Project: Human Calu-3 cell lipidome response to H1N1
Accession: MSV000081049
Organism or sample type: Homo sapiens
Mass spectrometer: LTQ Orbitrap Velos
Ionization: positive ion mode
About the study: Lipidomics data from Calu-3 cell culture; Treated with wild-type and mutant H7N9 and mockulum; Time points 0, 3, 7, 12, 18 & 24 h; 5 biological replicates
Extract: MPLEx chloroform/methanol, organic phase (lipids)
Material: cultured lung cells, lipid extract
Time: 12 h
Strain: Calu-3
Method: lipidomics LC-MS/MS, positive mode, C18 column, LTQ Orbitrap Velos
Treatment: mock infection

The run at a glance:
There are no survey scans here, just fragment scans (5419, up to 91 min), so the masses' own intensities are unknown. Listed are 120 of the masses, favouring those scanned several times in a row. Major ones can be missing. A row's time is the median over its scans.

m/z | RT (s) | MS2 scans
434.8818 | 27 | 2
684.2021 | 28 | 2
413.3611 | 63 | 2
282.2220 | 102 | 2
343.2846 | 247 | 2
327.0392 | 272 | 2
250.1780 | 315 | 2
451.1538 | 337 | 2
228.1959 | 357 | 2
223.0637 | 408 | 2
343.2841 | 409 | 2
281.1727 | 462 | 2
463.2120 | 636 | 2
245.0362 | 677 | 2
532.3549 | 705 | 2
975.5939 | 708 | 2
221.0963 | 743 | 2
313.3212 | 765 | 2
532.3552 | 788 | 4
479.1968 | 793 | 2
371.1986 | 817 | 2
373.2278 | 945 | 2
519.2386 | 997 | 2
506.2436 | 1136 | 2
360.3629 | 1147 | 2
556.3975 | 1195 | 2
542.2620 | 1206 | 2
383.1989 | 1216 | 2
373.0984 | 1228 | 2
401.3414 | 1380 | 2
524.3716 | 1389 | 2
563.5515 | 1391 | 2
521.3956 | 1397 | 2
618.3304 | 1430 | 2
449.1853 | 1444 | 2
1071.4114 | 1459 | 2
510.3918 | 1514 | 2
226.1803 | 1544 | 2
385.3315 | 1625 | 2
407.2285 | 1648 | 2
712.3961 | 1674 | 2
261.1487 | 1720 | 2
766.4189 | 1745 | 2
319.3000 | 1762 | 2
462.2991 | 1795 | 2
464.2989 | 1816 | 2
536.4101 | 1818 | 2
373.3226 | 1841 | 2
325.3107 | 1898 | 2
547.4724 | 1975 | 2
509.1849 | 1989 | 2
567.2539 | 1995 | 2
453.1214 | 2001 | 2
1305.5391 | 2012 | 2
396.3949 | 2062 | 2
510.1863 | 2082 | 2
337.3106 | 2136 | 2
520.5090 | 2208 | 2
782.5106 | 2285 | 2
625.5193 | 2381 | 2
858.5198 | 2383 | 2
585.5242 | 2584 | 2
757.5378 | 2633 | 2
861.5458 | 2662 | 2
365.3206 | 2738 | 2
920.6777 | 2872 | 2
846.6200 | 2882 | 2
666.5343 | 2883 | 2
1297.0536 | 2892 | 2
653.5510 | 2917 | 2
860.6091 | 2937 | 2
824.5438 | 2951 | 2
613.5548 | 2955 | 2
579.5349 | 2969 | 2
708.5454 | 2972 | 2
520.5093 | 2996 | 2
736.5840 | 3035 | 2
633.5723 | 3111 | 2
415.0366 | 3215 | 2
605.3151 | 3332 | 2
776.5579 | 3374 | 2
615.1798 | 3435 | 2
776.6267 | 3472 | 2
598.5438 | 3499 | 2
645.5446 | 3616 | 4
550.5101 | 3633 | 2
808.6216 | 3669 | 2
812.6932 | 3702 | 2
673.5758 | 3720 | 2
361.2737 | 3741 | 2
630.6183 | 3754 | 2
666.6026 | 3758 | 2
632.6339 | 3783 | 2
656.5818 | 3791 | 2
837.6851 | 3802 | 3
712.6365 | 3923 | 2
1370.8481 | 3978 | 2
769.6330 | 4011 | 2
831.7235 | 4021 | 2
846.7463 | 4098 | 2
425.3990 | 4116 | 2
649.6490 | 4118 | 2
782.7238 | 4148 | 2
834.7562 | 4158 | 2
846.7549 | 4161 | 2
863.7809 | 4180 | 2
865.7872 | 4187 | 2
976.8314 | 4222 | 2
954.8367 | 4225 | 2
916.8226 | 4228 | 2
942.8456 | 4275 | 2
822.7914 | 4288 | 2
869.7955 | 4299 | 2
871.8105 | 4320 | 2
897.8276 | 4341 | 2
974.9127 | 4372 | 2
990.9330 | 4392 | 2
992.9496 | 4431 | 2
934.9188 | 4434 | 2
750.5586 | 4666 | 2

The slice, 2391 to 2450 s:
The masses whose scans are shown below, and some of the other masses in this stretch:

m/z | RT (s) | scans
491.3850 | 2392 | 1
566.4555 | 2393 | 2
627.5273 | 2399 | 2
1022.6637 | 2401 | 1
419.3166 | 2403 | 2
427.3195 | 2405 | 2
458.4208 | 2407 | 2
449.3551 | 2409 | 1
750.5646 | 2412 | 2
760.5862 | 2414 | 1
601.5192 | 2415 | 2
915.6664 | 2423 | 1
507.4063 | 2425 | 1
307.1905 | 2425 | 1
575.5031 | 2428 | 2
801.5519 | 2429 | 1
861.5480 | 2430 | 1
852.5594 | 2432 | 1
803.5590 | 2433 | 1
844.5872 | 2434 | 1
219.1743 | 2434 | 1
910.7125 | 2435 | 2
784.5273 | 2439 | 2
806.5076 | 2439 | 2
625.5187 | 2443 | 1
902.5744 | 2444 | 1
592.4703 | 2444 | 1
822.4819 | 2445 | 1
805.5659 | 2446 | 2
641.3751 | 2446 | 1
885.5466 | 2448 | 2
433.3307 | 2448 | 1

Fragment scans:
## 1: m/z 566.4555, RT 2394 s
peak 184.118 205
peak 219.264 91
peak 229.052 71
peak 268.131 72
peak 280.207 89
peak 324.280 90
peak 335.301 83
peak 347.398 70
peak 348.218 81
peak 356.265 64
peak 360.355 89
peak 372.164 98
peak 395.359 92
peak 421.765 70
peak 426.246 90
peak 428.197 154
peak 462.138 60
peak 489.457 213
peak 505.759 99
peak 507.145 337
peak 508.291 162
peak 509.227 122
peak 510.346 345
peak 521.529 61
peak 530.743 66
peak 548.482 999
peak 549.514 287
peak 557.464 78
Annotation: Ion formula C30H65NO6P+; adduct and structure open. This scan alone may not settle the call.

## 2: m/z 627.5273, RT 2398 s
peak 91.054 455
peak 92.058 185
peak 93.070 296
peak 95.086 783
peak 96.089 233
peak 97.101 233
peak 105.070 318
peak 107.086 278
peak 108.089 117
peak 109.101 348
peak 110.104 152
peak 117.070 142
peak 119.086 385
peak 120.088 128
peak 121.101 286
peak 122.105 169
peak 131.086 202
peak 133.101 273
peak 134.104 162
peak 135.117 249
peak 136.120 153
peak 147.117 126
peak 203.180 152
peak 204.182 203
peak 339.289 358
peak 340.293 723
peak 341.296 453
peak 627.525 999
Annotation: Low-mass fragments fit 147.117 C11H15+, 135.117 C10H15+, 133.101 C10H13+, 131.086 C10H11+, 121.101 C9H13+, 119.086 C9H11+, 117.070 C9H9+, 109.101 C8H13+, 107.086 C8H11+, 105.070 C8H9+, 97.101 C7H13+, 95.086 C7H11+, 93.070 C7H9+, 91.054 C7H7+. Possible markers: 91.054 (benzyl or tropylium).

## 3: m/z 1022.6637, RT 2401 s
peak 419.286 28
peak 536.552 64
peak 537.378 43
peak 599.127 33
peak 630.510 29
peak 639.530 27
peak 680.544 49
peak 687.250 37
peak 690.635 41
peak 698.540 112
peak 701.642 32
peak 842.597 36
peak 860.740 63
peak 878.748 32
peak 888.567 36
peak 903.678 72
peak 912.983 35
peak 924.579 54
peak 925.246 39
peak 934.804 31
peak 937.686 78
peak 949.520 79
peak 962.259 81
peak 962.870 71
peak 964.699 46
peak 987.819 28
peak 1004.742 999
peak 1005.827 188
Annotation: Tentative composition C52H96NO18+. This scan alone may not settle the call. Much of the strong signal is not assigned to this ion.

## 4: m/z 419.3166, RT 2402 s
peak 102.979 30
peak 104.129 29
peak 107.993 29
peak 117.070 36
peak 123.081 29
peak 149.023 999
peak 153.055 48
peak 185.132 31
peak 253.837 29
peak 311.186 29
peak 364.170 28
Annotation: Ion C26H43O4+, likely [M+H]+ of C26H42O4; structure open. (p = 0.70).
Fragment ions: 149.023 C8H5O3+; 153.055 C8H9O3+
Ranked candidates for C26H42O4 [M+H]+: Diisononyl phthalate, CC(C)CCCCCCOC(=O)c1ccccc1C(=O)OCCCCCCC(C)C, p=18%; Octyl decyl phthalate, CCCCCCCCCCOC(=O)c1ccccc1C(=O)OCCCCCCCC, p=5%; 2-O-(5-methylhexyl) 1-O-undecyl benzene-1,2-dicarboxylate, CCCCCCCCCCCOC(=O)c1ccccc1C(=O)OCCCCC(C)C, p=4%; 1-O-dodecyl 2-O-(4-methylpentyl) benzene-1,2-dicarboxylate, CCCCCCCCCCCCOC(=O)c1ccccc1C(=O)OCCCC(C)C, p=4%; 2-O-butan-2-yl 1-O-tetradecyl benzene-1,2-dicarboxylate, CCCCCCCCCCCCCCOC(=O)c1ccccc1C(=O)OC(C)CC, p=4%; something else, p=65%

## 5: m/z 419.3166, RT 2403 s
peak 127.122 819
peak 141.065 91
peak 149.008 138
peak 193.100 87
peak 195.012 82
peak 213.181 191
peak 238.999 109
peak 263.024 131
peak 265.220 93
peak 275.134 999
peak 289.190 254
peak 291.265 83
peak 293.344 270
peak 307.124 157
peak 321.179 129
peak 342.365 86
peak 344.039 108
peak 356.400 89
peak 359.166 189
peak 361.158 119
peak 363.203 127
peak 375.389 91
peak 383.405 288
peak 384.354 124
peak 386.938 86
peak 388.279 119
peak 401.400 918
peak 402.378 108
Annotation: Tentative composition C26H43O4+. This scan alone may not settle the call.

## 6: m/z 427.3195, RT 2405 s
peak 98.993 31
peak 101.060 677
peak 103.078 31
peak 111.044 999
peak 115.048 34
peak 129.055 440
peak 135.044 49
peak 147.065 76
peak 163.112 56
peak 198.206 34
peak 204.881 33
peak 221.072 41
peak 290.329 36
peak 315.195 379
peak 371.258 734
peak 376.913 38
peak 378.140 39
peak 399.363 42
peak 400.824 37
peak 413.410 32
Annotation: Formula candidates: C28H43O3+, score 0.43. Precursor loses C4H8 to 371.258. Low-mass fragments fit 111.044 C6H7O2+, 101.060 C5H9O2+.

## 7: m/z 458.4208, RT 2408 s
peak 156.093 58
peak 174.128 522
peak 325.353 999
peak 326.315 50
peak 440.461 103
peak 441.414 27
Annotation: Ion formula C27H56NO4+; adduct and structure open. This scan alone may not settle the call.

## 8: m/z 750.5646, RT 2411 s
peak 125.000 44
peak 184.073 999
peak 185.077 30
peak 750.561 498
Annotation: Ion formula C40H81NO9P+; adduct and structure open. (p = 1.00).
Fragment ions: 125.000 C2H6O4P+; 184.073 C5H15NO4P+; 750.561 precursor

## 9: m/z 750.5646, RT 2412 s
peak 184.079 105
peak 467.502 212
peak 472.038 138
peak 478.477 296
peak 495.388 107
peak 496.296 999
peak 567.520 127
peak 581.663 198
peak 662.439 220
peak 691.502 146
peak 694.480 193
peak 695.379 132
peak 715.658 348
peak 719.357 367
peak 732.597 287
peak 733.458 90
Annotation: Tentative composition C40H81NO9P+.

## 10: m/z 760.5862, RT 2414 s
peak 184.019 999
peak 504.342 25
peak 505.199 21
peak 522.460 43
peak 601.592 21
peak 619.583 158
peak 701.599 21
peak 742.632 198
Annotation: Ion formula C42H83NO8P+; adduct and structure open. This scan alone may not settle the call. Much of the strong signal is not assigned to this ion.

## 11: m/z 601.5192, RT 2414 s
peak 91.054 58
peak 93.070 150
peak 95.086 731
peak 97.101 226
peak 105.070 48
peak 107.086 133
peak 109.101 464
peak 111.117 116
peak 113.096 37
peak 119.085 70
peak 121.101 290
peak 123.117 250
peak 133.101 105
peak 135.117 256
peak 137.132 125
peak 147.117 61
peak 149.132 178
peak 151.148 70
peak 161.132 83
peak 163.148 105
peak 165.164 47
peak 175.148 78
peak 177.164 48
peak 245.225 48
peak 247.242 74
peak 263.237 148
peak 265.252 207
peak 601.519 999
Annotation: Ion C39H69O4+, likely [M+H-H2O]+ of C39H70O5; structure open. (p = 0.84).
Fragment ions: 91.054 C7H7+; 93.070 C7H9+; 95.086 C7H11+; 97.101 C7H13+; 105.070 C8H9+; 107.086 C8H11+; 109.101 C8H13+; 111.117 C8H15+; 113.096 C7H13O+; 119.085 C9H11+; 121.101 C9H13+; 123.117 C9H15+; 133.101 C10H13+; 135.117 C10H15+; 137.132 C10H17+; 147.117 C11H15+; 149.132 C11H17+; 151.148 C11H19+; 161.132 C12H17+; 163.148 C12H19+; 165.164 C12H21+; 175.148 C13H19+; 177.164 C13H21+; 245.225 C18H29+; 247.242 C18H31+; 263.237 C18H31O+; 265.252 C18H33O+; 601.519 precursor

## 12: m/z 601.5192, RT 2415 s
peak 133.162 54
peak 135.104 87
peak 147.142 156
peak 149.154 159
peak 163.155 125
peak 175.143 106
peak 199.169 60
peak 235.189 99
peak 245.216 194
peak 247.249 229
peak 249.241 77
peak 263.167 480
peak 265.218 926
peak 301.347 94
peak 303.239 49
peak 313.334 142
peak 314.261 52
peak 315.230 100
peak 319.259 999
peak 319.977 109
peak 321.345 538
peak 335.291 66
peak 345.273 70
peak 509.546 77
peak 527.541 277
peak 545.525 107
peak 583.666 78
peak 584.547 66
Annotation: Tentative composition C39H69O4+. This scan alone may not settle the call.

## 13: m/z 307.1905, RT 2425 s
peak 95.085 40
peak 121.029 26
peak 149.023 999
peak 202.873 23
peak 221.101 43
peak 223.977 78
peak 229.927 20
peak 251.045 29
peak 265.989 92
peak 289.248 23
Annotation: Ion C18H27O4+, likely [M+H]+ of C18H26O4; structure open. (p = 0.97).
Fragment ions: 95.085 C7H11+; 149.023 C8H5O3+ loss of C10H22O
Ranked candidates for C18H26O4 [M+H]+: Dipentyl phthalate, CCCCCOC(=O)c1ccccc1C(=O)OCCCCC, p=28%; Decyl hydrogen phthalate, CCCCCCCCCCOC(=O)c1ccccc1C(=O)O, p=5%; Monoisodecyl phthalate, CC(C)CCCCCCCOC(=O)c1ccccc1C(=O)O, p=4%; 1-O-butyl 2-O-hexyl benzene-1,2-dicarboxylate, CCCCCCOC(=O)c1ccccc1C(=O)OCCCC, p=3%; something else, p=60%

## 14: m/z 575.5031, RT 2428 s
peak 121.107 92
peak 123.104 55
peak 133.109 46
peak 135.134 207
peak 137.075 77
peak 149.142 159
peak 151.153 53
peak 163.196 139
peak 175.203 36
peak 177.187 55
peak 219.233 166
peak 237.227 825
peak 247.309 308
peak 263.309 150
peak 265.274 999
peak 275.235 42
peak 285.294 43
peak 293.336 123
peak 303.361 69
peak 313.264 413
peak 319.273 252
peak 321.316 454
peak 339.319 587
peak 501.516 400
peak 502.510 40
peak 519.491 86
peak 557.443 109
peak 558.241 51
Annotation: Tentative composition C37H67O4+.

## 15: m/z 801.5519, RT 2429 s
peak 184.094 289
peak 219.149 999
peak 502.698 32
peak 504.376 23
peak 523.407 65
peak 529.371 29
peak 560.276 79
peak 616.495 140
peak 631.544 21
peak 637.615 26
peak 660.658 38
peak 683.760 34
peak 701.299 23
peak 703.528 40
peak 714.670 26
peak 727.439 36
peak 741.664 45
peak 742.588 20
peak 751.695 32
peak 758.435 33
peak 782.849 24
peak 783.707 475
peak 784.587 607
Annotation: Tentative composition C48H73N4O6+. This ion alone may not settle the call.

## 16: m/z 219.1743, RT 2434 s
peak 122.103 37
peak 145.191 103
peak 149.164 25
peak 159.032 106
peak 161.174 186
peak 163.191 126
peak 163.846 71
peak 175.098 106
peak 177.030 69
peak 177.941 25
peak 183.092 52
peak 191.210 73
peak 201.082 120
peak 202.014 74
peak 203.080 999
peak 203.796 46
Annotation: Tentative composition C15H23O+. This scan alone may not settle the call. Much of the strong signal is not assigned to this ion.

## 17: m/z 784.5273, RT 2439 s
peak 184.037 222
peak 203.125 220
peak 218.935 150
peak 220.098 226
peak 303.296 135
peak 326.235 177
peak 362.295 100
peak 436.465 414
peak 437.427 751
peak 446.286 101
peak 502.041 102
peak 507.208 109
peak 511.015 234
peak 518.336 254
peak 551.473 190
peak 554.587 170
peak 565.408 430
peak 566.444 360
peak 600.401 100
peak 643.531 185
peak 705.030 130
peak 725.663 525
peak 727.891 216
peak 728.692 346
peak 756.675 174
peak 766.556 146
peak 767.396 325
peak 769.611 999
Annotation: Tentative composition C48H70N3O6+. This ion alone may not settle the call.

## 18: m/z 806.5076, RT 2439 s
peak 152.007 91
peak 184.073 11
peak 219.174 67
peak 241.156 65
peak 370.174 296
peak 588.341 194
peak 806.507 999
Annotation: Tentatively CC(C)Cc1cc(Cn2c(=O)n(Cc3cc(CC(C)C)c(O)c(C(C)(C)C)c3)c(=O)n(Cc3cc(CC(C)C)c(O)c(C(C)(C)C)c3)c2=O)cc(C(C)(C)C)c1O or a related isomer (C48H69N3O6, [M+Na]+). (p = 0.51).
Fragment ions: 152.007 C3H3N3NaO3+; 219.174 C15H23O+; 241.156 C15H22NaO+; 370.174 C18H25N3NaO4+; 806.507 precursor

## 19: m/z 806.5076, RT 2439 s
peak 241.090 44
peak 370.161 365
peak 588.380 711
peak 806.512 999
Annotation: Ion C48H69N3NaO6+, likely [M+Na]+ of C48H69N3O6; structure open. (p = 0.75). Class: Benzene and substituted derivatives. This scan alone may not settle the call.
Fragment ions: 370.161 C19H25NNaO5+; 806.512 precursor

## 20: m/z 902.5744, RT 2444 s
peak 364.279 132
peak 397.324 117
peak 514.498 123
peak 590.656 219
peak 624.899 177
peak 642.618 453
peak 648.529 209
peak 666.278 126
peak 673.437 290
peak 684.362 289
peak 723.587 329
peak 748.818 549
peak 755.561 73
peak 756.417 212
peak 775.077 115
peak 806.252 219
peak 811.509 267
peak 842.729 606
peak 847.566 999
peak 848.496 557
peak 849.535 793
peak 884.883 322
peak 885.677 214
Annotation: Ion formula C47H85NO13P+; adduct and structure open. This ion alone may not settle the call.

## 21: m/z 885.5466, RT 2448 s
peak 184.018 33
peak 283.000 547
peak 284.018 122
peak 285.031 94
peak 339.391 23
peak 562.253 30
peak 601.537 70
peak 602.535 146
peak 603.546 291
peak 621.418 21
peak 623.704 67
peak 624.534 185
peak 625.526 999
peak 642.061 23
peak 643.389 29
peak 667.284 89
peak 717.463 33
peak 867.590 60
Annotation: Tentative composition C47H82O13P+.

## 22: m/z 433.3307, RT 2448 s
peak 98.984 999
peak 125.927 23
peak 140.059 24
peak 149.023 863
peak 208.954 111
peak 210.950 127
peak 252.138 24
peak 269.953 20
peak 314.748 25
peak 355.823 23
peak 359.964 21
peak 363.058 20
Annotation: Tentative composition C27H45O4+. Much of the strong signal is not assigned to this ion.

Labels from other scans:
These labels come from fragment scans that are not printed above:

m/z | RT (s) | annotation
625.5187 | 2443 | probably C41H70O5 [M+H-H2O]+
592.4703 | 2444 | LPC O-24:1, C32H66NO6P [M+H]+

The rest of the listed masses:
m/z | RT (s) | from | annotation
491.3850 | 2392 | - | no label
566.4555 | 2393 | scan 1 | probably C30H65NO6P+
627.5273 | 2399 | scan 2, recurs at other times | no label (perhaps background, or a peak's tail)
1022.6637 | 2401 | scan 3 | tentatively C52H96NO18+ (the spectrum may be mixed)
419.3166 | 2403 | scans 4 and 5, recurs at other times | probably C26H42O4 [M+H]+ (perhaps background, or a peak's tail)
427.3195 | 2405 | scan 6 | no label
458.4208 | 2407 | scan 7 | probably C27H56NO4+
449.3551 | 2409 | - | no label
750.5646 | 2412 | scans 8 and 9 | C40H81NO9P+
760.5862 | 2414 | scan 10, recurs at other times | probably C42H83NO8P+ (the spectrum may be mixed) (perhaps background, or a peak's tail)
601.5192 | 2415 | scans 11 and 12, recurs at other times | probably C39H70O5 [M+H-H2O]+ (perhaps background, or a peak's tail)
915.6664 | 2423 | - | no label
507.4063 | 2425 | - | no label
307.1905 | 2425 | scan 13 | probably C18H26O4 [M+H]+
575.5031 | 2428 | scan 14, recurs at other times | tentatively C37H67O4+ (perhaps background, or a peak's tail)
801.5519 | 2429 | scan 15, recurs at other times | tentatively C48H73N4O6+ (perhaps background, or a peak's tail)
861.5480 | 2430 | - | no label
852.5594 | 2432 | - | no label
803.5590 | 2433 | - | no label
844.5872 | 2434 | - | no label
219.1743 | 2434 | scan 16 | tentatively C15H23O+ (the spectrum may be mixed)
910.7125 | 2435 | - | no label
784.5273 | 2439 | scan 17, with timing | probably [M+H]+ of the molecule that gives 806.5076 (C48H69N3O6), usually a lab contaminant
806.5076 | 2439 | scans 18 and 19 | tentatively CC(C)Cc1cc(Cn2c(=O)n(Cc3cc(CC(C)C)c(O)c(C(C)(C)C)c3)c(=O)n(Cc3cc(CC(C)C)c(O)c(C(C)(C)C)c3)c2=O)cc(C(C)(C)C)c1O or an isomer, C48H69N3O6 [M+Na]+, usually a lab contaminant
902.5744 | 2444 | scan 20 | probably C47H85NO13P+
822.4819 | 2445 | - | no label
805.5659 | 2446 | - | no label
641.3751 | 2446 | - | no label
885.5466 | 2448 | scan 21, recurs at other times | tentatively C47H82O13P+ (perhaps background, or a peak's tail)
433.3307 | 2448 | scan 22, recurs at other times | tentatively C27H45O4+ (the spectrum may be mixed) (perhaps background, or a peak's tail)

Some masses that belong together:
- At 2439 s, 2 masses probably come from one molecule, tentatively CC(C)Cc1cc(Cn2c(=O)n(Cc3cc(CC(C)C)c(O)c(C(C)(C)C)c3)c(=O)n(Cc3cc(CC(C)C)c(O)c(C(C)(C)C)c3)c2=O)cc(C(C)(C)C)c1O or an isomer (C48H69N3O6), usually a lab contaminant: 806.5076 [M+Na]+ and 784.5273 [M+H]+.